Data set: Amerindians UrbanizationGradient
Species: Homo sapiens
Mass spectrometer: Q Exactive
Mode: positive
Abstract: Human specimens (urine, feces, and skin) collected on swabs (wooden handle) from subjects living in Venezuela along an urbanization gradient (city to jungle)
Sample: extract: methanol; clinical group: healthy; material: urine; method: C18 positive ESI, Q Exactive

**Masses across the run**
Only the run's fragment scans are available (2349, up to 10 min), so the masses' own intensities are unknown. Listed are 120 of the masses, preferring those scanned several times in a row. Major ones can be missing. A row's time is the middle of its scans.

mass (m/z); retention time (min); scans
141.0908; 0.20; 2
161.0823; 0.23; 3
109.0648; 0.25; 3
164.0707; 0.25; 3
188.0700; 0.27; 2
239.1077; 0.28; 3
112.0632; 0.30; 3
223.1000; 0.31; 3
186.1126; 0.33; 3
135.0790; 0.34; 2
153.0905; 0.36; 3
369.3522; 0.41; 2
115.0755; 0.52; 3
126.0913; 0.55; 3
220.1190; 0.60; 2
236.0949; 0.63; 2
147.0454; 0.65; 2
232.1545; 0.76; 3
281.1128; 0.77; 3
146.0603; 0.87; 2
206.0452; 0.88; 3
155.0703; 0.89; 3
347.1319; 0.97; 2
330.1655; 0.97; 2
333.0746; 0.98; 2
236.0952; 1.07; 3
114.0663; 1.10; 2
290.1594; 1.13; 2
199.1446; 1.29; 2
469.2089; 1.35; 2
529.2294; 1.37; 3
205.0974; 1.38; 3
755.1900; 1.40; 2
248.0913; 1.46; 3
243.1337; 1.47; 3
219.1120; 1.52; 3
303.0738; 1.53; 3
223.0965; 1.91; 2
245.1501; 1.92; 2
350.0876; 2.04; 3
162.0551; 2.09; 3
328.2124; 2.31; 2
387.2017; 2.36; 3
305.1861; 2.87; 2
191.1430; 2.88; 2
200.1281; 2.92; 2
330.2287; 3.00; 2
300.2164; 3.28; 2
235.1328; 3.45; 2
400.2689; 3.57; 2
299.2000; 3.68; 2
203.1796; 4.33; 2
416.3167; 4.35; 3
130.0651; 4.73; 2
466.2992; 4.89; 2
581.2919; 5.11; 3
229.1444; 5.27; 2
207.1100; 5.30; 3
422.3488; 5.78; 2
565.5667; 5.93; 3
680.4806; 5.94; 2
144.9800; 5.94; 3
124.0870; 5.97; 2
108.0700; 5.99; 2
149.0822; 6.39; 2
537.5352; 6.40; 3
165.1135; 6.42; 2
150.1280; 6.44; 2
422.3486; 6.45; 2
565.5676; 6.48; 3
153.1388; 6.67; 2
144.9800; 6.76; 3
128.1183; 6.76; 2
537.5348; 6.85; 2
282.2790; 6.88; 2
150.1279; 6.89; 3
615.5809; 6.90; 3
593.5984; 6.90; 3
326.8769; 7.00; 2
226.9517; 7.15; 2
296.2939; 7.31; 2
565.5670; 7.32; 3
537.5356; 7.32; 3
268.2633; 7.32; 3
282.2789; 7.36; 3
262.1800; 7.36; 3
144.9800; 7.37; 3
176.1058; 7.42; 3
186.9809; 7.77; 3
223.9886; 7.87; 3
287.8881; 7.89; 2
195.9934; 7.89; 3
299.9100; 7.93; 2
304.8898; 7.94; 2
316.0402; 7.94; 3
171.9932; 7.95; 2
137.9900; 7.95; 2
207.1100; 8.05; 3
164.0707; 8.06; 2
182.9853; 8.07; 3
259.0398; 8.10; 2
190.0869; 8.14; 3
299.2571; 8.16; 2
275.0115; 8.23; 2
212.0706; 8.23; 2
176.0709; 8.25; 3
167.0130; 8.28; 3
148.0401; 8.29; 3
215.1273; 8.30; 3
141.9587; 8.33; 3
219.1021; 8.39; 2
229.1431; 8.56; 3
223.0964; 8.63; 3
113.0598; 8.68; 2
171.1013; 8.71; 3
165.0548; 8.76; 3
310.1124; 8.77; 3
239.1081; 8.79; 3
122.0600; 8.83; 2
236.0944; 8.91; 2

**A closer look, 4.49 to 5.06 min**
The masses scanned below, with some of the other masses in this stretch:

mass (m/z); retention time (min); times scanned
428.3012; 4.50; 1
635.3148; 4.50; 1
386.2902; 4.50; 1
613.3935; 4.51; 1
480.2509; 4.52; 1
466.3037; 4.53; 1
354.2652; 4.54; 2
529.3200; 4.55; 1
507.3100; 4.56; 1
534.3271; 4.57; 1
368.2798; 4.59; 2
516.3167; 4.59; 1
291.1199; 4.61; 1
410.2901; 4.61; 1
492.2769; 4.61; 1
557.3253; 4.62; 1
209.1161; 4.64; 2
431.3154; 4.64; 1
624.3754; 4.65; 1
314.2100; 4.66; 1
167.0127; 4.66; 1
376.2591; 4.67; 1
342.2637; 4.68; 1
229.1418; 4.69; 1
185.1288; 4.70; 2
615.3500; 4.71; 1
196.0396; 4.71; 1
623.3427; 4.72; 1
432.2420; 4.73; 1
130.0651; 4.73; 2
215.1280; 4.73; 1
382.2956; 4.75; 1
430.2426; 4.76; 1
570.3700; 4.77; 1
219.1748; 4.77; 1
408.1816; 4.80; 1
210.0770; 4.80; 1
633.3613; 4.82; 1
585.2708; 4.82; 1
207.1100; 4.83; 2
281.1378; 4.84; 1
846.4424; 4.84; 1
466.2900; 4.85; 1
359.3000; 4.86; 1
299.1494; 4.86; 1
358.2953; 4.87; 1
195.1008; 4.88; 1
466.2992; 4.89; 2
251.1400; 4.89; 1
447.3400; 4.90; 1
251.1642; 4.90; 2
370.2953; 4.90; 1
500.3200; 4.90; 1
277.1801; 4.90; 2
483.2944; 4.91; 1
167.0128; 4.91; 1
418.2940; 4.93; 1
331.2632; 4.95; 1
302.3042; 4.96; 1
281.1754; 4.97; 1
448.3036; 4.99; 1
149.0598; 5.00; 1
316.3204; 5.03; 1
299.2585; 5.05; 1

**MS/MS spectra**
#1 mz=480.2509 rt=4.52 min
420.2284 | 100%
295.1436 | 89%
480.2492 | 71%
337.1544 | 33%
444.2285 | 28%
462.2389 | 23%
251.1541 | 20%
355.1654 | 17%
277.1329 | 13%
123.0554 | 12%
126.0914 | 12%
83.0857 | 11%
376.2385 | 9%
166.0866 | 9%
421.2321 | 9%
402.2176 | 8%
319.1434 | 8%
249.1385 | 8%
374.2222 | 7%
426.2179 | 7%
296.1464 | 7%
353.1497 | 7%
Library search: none. Formula candidates: C27H34N3O5+ 0.12. Neutral losses: 2 H2O to 444.2285. By mass alone: 126.0914 C7H12NO+, 123.0554 C6H7N2O+, 83.0857 C6H11+.

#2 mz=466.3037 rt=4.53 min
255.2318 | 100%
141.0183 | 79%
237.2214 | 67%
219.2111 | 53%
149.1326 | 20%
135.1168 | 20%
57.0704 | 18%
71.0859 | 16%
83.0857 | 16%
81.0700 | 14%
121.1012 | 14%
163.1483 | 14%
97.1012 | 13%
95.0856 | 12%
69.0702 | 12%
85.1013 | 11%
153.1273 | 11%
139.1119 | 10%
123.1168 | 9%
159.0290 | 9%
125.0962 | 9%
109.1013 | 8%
Likely formula C22H40O9 ([M+NH4]+, ion C22H44NO9+).
Peak assignments: 57.0704 C4H9+; 69.0702 C5H9+; 71.0859 C5H11+; 81.0700 C6H9+; 83.0857 C6H11+; 85.1013 C6H13+; 95.0856 C7H11+; 97.1012 C7H13+; 109.1013 C8H13+; 121.1012 C9H13+; 123.1168 C9H15+; 125.0962 C8H13O+; 135.1168 C10H15+; 139.1119 C9H15O+; 141.0183 C6H5O4+; 149.1326 C11H17+; 153.1273 C10H17O+; 159.0290 C6H7O5+; 163.1483 C12H19+; 219.2111 C16H27+; 237.2214 C16H29O+; 255.2318 C16H31O2+

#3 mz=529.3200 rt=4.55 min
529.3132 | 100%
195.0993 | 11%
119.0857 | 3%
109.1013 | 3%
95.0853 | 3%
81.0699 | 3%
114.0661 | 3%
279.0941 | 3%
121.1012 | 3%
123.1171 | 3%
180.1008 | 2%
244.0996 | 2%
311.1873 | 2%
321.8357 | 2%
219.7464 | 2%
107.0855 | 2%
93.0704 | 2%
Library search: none. No confident formula. By mass alone: 123.1171 C9H15+, 121.1012 C9H13+, 119.0857 C9H11+, 114.0661 C4H8N3O+, 109.1013 C8H13+, 107.0855 C8H11+, 95.0853 C7H11+, 93.0704 C7H9+, 81.0699 C6H9+.

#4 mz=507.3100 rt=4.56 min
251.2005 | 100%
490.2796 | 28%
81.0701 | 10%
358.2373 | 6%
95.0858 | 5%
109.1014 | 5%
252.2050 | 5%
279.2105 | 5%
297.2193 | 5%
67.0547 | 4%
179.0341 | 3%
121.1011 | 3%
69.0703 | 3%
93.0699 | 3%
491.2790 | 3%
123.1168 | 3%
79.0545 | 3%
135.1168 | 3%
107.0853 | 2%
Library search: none. No confident formula. By mass alone: 95.0858 C7H11+, 81.0701 C6H9+.

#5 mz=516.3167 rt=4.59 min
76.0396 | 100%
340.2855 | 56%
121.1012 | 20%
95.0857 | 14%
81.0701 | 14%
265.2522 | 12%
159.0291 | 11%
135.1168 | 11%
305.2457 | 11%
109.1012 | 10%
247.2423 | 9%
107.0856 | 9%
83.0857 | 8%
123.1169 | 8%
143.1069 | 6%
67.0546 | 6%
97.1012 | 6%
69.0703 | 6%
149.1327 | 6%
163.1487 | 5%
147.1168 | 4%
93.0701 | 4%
Ion formula C26H46NO9+; adduct and structure open. Class: Carboxylic acids and derivatives.
Peak assignments: 67.0546 C5H7+; 69.0703 C5H9+; 76.0396 C2H6NO2+; 81.0701 C6H9+; 83.0857 C6H11+; 93.0701 C7H9+; 95.0857 C7H11+; 97.1012 C7H13+; 107.0856 C8H11+; 109.1012 C8H13+; 121.1012 C9H13+; 123.1169 C9H15+; 135.1168 C10H15+; 143.1069 C8H15O2+; 147.1168 C11H15+; 149.1327 C11H17+; 159.0291 C6H7O5+; 163.1487 C12H19+; 247.2423 C18H31+; 265.2522 C18H33O+; 340.2855 C20H38NO3+

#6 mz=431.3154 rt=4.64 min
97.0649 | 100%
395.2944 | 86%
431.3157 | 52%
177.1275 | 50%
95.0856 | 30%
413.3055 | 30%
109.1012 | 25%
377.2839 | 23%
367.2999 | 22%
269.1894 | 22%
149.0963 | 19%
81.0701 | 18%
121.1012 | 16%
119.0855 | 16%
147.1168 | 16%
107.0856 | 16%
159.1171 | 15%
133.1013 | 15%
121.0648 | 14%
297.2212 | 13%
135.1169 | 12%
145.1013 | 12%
Ion formula C27H43O4+; adduct and structure open. Class: Steroids and steroid derivatives.
Peak assignments: 81.0701 C6H9+; 95.0856 C7H11+; 97.0649 C6H9O+; 107.0856 C8H11+; 109.1012 C8H13+; 119.0855 C9H11+; 121.0648 C8H9O+; 121.1012 C9H13+; 133.1013 C10H13+; 135.1169 C10H15+; 145.1013 C11H13+; 147.1168 C11H15+; 149.0963 C10H13O+; 159.1171 C12H15+; 177.1275 C12H17O+; 269.1894 C19H25O+; 297.2212 C21H29O+; 367.2999 C26H39O+; 377.2839 C27H37O+; 395.2944 C27H39O2+; 413.3055 C27H41O3+; 431.3157 precursor

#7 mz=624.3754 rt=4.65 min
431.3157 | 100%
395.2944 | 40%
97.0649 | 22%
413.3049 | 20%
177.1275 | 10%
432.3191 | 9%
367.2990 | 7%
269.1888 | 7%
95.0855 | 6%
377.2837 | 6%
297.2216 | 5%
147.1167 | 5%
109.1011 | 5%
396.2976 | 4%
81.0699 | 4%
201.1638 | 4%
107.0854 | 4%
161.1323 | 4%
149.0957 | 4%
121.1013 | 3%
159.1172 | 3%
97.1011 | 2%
Likely formula C33H50O10 ([M+NH4]+, ion C33H54NO10+). Class: Steroids and steroid derivatives.
Peak assignments: 95.0855 C7H11+; 97.0649 C6H9O+; 109.1011 C8H13+; 147.1167 C11H15+; 177.1275 C12H17O+; 269.1888 C19H25O+; 297.2216 C21H29O+; 367.2990 C26H39O+; 395.2944 C27H39O2+; 413.3049 C27H41O3+; 431.3157 C27H43O4+

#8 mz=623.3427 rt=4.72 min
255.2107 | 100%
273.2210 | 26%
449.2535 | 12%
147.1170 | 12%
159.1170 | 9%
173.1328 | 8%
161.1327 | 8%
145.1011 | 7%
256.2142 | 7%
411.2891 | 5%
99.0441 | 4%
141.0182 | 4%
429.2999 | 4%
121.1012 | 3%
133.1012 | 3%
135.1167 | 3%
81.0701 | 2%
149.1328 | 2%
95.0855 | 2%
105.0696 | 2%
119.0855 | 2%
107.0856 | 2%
Likely formula C33H50O11 ([M+H]+, ion C33H51O11+). Class: Steroids and steroid derivatives.
Possible structures for C33H50O11 [M+H]+ (probability): CC1C2C(CC3C4CCC5CC(OC6OC(C(=O)O)C(O)C(O)C6O)CCC5(C)C4CCC32C)OC12CCC(C(=O)O)CO2 (in silico) 0.14; not listed 0.86
Peak assignments: 145.1011 C11H13+; 147.1170 C11H15+; 159.1170 C12H15+; 161.1327 C12H17+; 173.1328 C13H17+; 255.2107 C19H27+; 273.2210 C19H29O+; 411.2891 C27H39O3+; 449.2535 C25H37O7+

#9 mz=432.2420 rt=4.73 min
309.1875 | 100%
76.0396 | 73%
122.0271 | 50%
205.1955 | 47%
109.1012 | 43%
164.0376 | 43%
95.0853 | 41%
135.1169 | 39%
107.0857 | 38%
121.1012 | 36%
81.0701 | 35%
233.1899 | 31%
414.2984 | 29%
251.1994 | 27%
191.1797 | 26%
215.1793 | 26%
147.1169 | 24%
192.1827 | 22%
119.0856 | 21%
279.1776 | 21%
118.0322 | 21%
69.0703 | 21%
Likely formula C21H37NO6S ([M+H]+, ion C21H38NO6S+).
Peak assignments: 69.0703 C5H9+; 76.0396 C2H6NO2+; 81.0701 C6H9+; 95.0853 C7H11+; 107.0857 C8H11+; 109.1012 C8H13+; 118.0322 C4H8NOS+; 119.0856 C9H11+; 121.1012 C9H13+; 122.0271 C3H8NO2S+; 135.1169 C10H15+; 147.1169 C11H15+; 164.0376 C5H10NO3S+; 191.1797 C14H23+; 205.1955 C15H25+; 215.1793 C16H23+; 233.1899 C16H25O+; 279.1776 C17H27OS+; 309.1875 C18H29O2S+

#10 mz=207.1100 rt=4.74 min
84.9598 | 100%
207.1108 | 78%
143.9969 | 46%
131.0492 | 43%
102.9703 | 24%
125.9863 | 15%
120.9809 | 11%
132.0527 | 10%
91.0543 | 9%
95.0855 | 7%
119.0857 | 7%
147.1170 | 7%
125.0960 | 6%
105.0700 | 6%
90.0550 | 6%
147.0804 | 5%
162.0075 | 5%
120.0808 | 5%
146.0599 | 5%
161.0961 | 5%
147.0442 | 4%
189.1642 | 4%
Best ion formula, uncertain: C9H16N2NaO2+. Another ion of the same compound would help confirm this. Much of the strong signal is not assigned to this ion.

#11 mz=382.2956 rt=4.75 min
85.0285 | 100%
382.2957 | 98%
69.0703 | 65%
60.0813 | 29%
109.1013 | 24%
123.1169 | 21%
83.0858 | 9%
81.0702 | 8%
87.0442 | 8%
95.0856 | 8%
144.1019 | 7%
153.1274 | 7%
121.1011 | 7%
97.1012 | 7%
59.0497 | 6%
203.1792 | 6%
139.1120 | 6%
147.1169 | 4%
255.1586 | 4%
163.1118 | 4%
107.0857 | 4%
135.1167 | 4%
Ion formula C22H40NO4+; adduct and structure open.
Peak assignments: 59.0497 C3H7O+; 60.0813 C3H10N+; 69.0703 C5H9+; 81.0702 C6H9+; 83.0858 C6H11+; 85.0285 C4H5O2+; 87.0442 C4H7O2+; 95.0856 C7H11+; 97.1012 C7H13+; 109.1013 C8H13+; 121.1011 C9H13+; 123.1169 C9H15+; 139.1120 C9H15O+; 144.1019 C7H14NO2+; 147.1169 C11H15+; 153.1274 C10H17O+; 163.1118 C11H15O+; 203.1792 C15H23+; 255.1586 C14H23O4+; 382.2957 precursor

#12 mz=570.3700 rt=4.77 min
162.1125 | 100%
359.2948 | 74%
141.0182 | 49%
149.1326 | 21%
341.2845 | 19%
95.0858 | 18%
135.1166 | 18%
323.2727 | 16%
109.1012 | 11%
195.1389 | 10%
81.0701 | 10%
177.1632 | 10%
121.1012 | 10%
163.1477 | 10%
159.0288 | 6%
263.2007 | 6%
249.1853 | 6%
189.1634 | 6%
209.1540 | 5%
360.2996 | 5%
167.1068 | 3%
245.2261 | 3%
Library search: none. No confident formula. By mass alone: 163.1477 C12H19+, 162.1125 C7H16NO3+, 149.1326 C11H17+, 135.1166 C10H15+, 121.1012 C9H13+, 109.1012 C8H13+, 95.0858 C7H11+, 81.0701 C6H9+.

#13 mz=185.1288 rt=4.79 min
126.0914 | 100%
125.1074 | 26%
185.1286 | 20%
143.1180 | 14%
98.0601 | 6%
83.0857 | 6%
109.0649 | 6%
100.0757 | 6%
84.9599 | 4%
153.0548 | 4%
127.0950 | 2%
Likely formula C9H16N2O2 ([M+H]+, ion C9H17N2O2+).
Possible structures for C9H16N2O2 [M+H]+ (probability): N-[3-(2-oxopyrrolidin-1-yl)propyl]acetamide, CC(=O)NCCCN1CCCC1=O 0.43; not listed 0.57
Peak assignments: 83.0857 C6H11+; 98.0601 C5H8NO+; 100.0757 C5H10NO+; 109.0649 C7H9O+; 125.1074 C7H13N2+; 126.0914 C7H12NO+; 143.1180 C7H15N2O+; 185.1286 precursor

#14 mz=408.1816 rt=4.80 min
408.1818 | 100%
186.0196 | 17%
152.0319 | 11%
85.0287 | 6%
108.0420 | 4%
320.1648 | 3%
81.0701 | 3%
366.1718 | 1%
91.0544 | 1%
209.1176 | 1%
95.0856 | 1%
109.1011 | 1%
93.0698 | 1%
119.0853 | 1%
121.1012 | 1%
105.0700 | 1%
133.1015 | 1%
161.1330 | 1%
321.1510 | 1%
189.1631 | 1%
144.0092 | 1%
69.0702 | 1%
Likely formula C19H31NO5S ([M+Na]+, ion C19H31NNaO5S+). Class: Carboxylic acids and derivatives.
Peak assignments: 69.0702 C5H9+; 81.0701 C6H9+; 85.0287 C4H5O2+; 91.0544 C7H7+; 93.0698 C7H9+; 95.0856 C7H11+; 105.0700 C8H9+; 108.0420 C4H7NNaO+; 109.1011 C8H13+; 119.0853 C9H11+; 121.1012 C9H13+; 133.1015 C10H13+; 144.0092 C3H7NNaO2S+; 152.0319 C5H7NNaO3+; 161.1330 C12H17+; 189.1631 C14H21+; 209.1176 C12H17O3+; 320.1648 C16H27NNaO2S+; 366.1718 C17H29NNaO4S+; 408.1818 precursor

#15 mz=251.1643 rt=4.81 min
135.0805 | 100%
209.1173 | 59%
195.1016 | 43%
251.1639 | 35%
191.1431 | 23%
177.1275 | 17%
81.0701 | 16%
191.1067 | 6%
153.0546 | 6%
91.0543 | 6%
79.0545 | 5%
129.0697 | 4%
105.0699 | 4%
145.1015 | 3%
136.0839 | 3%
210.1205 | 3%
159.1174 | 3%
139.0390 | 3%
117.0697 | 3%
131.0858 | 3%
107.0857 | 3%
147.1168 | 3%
Likely formula C15H22O3 ([M+H]+, ion C15H23O3+).
Peak assignments: 79.0545 C6H7+; 81.0701 C6H9+; 91.0543 C7H7+; 135.0805 C9H11O+; 153.0546 C8H9O3+; 177.1275 C12H17O+; 191.1067 C12H15O2+; 191.1431 C13H19O+; 195.1016 C11H15O3+; 209.1173 C12H17O3+; 251.1639 precursor

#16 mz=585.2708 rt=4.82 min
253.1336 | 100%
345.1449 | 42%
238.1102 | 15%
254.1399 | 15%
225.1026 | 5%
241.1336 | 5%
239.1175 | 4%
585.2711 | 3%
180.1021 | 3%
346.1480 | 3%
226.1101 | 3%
Likely formula C33H36N4O6 ([M+H]+, ion C33H37N4O6+). Class: Tetrapyrroles and derivatives.
Possible structures for C33H36N4O6 [M+H]+ (probability): C=CC1=C(C)C(=Cc2[nH]c(Cc3[nH]c(C=C4NC(=O)C(C)=C4CCC(=O)O)c(CCC(=O)O)c3C)c(C)c2C=C)NC1=O 0.07; C=CC1=C(C)C(=O)NC1=Cc1[nH]c(Cc2[nH]c(C=C3NC(=O)C(C)=C3CCC(=O)O)c(CCC(=O)O)c2C)c(C)c1C=C 0.06; C=CC1=C(C)C(=O)NC1=Cc1[nH]c(Cc2[nH]c(C=C3NC(=O)C(C)=C3CCC(=O)O)c(CCC(=O)O)c2C)c(C=C)c1C 0.05; not listed 0.82
Peak assignments: 225.1026 C14H13N2O+; 238.1102 C15H14N2O+•; 239.1175 C15H15N2O+; 241.1336 C15H17N2O+; 253.1336 C16H17N2O+; 345.1449 C18H21N2O5+; 585.2711 precursor

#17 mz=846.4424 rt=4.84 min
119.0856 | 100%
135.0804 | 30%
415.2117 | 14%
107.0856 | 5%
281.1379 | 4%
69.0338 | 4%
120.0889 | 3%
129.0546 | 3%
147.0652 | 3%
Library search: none. No confident formula. By mass alone: 135.0804 C9H11O+, 119.0856 C9H11+.

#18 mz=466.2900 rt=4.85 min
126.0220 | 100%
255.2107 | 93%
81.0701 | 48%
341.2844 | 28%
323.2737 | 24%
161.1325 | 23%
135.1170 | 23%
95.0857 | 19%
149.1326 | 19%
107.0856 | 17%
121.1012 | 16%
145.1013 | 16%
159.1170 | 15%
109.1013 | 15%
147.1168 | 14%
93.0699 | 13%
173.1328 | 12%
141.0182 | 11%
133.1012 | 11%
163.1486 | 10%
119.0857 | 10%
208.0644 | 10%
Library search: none. Formula candidates: C24H40N3O6+ 0.09. By mass alone: 173.1328 C13H17+, 163.1486 C12H19+, 161.1325 C12H17+, 159.1170 C12H15+, 149.1326 C11H17+, 147.1168 C11H15+, 145.1013 C11H13+, 135.1170 C10H15+, 133.1012 C10H13+, 121.1012 C9H13+, 119.0857 C9H11+, 109.1013 C8H13+, 107.0856 C8H11+, 95.0857 C7H11+, 93.0699 C7H9+, 81.0701 C6H9+.

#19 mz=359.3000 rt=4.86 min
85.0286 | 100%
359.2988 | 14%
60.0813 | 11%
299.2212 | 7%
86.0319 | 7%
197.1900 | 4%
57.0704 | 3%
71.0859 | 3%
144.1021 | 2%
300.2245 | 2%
Best ion formula, uncertain: C20H40NO4+. The selected precursor is its M+1 isotope peak.

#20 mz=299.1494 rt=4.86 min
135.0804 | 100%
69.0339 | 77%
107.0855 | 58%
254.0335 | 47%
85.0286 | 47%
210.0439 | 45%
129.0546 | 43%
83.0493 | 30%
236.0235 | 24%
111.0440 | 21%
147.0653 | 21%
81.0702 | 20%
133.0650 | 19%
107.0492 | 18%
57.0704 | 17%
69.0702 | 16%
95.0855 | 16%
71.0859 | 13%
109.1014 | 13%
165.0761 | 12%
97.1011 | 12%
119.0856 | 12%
Likely formula C15H22O6 ([M+H]+, ion C15H23O6+).
Possible structures for C15H22O6 [M+H]+ (probability): Cc1ccc(C2OC(CO)C(O)C(C(O)CO)O2)cc1C 0.11; not listed 0.89
Peak assignments: 57.0704 C4H9+; 69.0339 C4H5O+; 69.0702 C5H9+; 71.0859 C5H11+; 81.0702 C6H9+; 83.0493 C5H7O+; 85.0286 C4H5O2+; 95.0855 C7H11+; 97.1011 C7H13+; 107.0492 C7H7O+; 107.0855 C8H11+; 109.1014 C8H13+; 111.0440 C6H7O2+; 119.0856 C9H11+; 129.0546 C6H9O3+; 133.0650 C9H9O+; 135.0804 C9H11O+; 147.0653 C6H11O4+; 165.0761 C6H13O5+

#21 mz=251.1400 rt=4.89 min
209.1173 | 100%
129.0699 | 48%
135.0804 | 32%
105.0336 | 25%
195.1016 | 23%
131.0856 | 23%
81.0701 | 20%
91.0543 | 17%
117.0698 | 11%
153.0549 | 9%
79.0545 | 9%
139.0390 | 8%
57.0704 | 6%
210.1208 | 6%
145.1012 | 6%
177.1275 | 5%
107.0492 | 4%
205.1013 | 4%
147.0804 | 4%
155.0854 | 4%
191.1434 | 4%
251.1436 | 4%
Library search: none. No confident formula. By mass alone: 153.0549 C8H9O3+, 145.1012 C11H13+, 139.0390 C7H7O3+, 135.0804 C9H11O+, 131.0856 C10H11+, 129.0699 C10H9+, 117.0698 C9H9+, 91.0543 C7H7+, 81.0701 C6H9+, 79.0545 C6H7+, 57.0704 C4H9+. Possible markers: 91.0543 (benzyl or tropylium).

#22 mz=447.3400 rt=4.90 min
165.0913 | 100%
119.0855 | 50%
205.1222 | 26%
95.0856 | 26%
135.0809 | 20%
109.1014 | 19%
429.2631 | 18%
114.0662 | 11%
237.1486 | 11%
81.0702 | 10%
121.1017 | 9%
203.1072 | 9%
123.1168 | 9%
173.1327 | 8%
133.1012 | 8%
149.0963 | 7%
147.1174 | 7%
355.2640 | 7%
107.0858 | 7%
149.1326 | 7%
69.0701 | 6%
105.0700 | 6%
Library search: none. No confident formula. By mass alone: 173.1327 C13H17+, 149.1326 C11H17+, 149.0963 C10H13O+, 147.1174 C11H15+, 135.0809 C9H11O+, 133.1012 C10H13+, 123.1168 C9H15+, 121.1017 C9H13+, 119.0855 C9H11+, 114.0662 C4H8N3O+, 109.1014 C8H13+, 107.0858 C8H11+, 105.0700 C8H9+, 95.0856 C7H11+, 81.0702 C6H9+, 69.0701 C5H9+.

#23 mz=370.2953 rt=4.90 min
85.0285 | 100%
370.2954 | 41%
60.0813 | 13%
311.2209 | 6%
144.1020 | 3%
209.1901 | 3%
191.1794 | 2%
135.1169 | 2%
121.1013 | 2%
Likely formula C21H40NO4 ([M]+, ion C21H40NO4+). Class: Fatty Acyls.
Peak assignments: 60.0813 C3H10N+; 85.0285 C4H5O2+; 311.2209 C18H31O4+; 370.2954 precursor

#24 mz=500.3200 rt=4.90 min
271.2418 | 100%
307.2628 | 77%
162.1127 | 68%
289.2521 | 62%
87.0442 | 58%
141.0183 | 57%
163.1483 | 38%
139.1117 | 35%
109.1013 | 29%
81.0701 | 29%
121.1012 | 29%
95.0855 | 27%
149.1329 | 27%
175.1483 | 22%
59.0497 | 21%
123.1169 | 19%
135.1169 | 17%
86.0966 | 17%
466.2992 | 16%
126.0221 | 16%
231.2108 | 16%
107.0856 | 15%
Best ion formula, uncertain: C26H46NO8+.
Peak assignments: 59.0497 C3H7O+; 81.0701 C6H9+; 87.0442 C4H7O2+; 95.0855 C7H11+; 107.0856 C8H11+; 109.1013 C8H13+; 121.1012 C9H13+; 123.1169 C9H15+; 135.1169 C10H15+; 139.1117 C9H15O+; 141.0183 C6H5O4+; 149.1329 C11H17+; 162.1127 C7H16NO3+; 163.1483 C12H19+; 175.1483 C13H19+; 231.2108 C17H27+; 271.2418 C20H31+; 289.2521 C20H33O+; 307.2628 C20H35O2+

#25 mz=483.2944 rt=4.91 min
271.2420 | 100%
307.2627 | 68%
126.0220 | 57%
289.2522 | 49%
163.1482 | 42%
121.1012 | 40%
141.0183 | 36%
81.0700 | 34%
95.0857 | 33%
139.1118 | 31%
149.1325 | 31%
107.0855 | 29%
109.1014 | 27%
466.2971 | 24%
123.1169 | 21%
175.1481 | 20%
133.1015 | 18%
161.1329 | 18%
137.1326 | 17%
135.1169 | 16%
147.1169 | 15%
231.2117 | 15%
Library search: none. No confident formula. Neutral losses: C6H8O6 to 307.2627. By mass alone: 163.1482 C12H19+, 161.1329 C12H17+, 149.1325 C11H17+, 147.1169 C11H15+, 139.1118 C9H15O+, 137.1326 C10H17+, 135.1169 C10H15+, 133.1015 C10H13+, 123.1169 C9H15+, 121.1012 C9H13+, 109.1014 C8H13+, 107.0855 C8H11+, 95.0857 C7H11+, 81.0700 C6H9+.

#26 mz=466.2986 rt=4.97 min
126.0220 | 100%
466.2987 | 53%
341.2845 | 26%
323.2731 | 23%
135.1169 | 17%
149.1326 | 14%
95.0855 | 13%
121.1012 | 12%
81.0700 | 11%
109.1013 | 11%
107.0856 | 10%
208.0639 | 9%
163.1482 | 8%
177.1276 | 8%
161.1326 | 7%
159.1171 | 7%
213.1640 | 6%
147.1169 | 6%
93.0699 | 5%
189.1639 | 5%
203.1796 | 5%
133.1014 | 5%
Ion formula C26H44NO4S+; adduct and structure open. Class: Steroids and steroid derivatives.
Peak assignments: 81.0700 C6H9+; 93.0699 C7H9+; 95.0855 C7H11+; 107.0856 C8H11+; 109.1013 C8H13+; 121.1012 C9H13+; 126.0220 C2H8NO3S+; 133.1014 C10H13+; 135.1169 C10H15+; 147.1169 C11H15+; 149.1326 C11H17+; 159.1171 C12H15+; 161.1326 C12H17+; 163.1482 C12H19+; 177.1276 C12H17O+; 189.1639 C14H21+; 203.1796 C15H23+; 208.0639 C7H14NO4S+; 213.1640 C16H21+; 323.2731 C24H35+; 341.2845 C24H37O+; 466.2987 precursor

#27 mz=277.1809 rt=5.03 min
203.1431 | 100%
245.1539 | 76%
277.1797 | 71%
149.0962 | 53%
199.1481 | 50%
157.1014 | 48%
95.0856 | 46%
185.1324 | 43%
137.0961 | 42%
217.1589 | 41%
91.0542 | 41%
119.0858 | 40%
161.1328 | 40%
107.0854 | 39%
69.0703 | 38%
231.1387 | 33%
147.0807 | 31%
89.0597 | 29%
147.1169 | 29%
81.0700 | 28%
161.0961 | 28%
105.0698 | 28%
Ion formula C17H25O3+; adduct and structure open.
Peak assignments: 69.0703 C5H9+; 81.0700 C6H9+; 91.0542 C7H7+; 95.0856 C7H11+; 105.0698 C8H9+; 107.0854 C8H11+; 119.0858 C9H11+; 137.0961 C9H13O+; 147.0807 C10H11O+; 147.1169 C11H15+; 149.0962 C10H13O+; 157.1014 C12H13+; 161.0961 C11H13O+; 161.1328 C12H17+; 185.1324 C14H17+; 199.1481 C15H19+; 203.1431 C14H19O+; 217.1589 C15H21O+; 231.1387 C15H19O2+; 245.1539 C16H21O2+; 277.1797 precursor

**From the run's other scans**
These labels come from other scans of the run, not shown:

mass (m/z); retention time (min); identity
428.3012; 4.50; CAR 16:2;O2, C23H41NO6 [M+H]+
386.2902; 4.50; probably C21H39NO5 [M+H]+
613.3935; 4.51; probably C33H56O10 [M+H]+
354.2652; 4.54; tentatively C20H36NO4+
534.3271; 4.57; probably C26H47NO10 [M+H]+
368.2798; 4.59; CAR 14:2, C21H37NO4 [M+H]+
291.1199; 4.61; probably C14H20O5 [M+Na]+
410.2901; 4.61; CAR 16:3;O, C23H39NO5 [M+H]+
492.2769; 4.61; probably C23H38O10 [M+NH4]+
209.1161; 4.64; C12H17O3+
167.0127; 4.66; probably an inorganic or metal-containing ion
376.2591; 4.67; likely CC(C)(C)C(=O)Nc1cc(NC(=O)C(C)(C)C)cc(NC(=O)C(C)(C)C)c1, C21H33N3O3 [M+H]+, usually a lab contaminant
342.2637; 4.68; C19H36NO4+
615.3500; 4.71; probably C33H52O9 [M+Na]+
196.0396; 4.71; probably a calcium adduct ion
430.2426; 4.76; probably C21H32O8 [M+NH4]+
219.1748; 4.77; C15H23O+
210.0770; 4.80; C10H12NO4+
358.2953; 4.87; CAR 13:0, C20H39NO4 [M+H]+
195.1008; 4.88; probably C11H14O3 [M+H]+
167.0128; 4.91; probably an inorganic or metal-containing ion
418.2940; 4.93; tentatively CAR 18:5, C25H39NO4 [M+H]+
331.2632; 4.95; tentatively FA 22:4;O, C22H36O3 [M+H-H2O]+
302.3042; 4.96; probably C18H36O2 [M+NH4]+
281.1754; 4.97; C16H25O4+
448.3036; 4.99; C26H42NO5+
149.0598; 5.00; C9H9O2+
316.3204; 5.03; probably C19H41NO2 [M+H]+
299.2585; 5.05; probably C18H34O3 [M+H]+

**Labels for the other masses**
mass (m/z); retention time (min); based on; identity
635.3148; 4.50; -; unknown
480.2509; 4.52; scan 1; unknown
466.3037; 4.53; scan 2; probably C22H40O9 [M+NH4]+
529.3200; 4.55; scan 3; unknown
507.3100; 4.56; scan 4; unknown
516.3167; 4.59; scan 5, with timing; probably [M+H-H2O]+ of the molecule that gives 534.3271 (C26H47NO10)
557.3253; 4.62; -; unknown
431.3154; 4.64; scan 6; C27H43O4+
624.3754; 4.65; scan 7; probably C33H50O10 [M+NH4]+
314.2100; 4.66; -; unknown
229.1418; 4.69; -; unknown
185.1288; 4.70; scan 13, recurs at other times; probably C9H16N2O2 [M+H]+ (perhaps background, or a peak's tail)
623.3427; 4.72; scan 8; probably C33H50O11 [M+H]+
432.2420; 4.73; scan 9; probably C21H37NO6S [M+H]+
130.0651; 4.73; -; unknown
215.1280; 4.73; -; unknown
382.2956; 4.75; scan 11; C22H40NO4+
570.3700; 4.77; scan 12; unknown
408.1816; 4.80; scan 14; probably C19H31NO5S [M+Na]+
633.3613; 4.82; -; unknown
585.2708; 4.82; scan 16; probably C33H36N4O6 [M+H]+
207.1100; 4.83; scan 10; tentatively C9H16N2NaO2+ (the spectrum may be mixed)
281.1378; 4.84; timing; probably [M+H-H2O]+ of the molecule that gives 299.1494 (C15H22O6)
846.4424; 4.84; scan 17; unknown
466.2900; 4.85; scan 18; unknown
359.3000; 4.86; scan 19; perhaps an isotope peak of C20H40NO4+
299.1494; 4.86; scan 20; probably C15H22O6 [M+H]+
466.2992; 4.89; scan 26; C26H44NO4S+
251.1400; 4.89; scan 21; unknown
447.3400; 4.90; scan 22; unknown
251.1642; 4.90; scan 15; probably C15H22O3 [M+H]+
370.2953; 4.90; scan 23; probably C21H40NO4 [M]+
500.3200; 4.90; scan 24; tentatively C26H46NO8+
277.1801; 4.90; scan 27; C17H25O3+
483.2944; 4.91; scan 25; unknown

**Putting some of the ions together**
- At 4.57 min, 2 masses probably come from one molecule, C26H47NO10: 534.3271 [M+H]+ and 516.3167 [M+H-H2O]+.
- At 4.86 min, 2 masses probably come from one molecule, C15H22O6: 299.1494 [M+H]+ and 281.1378 [M+H-H2O]+.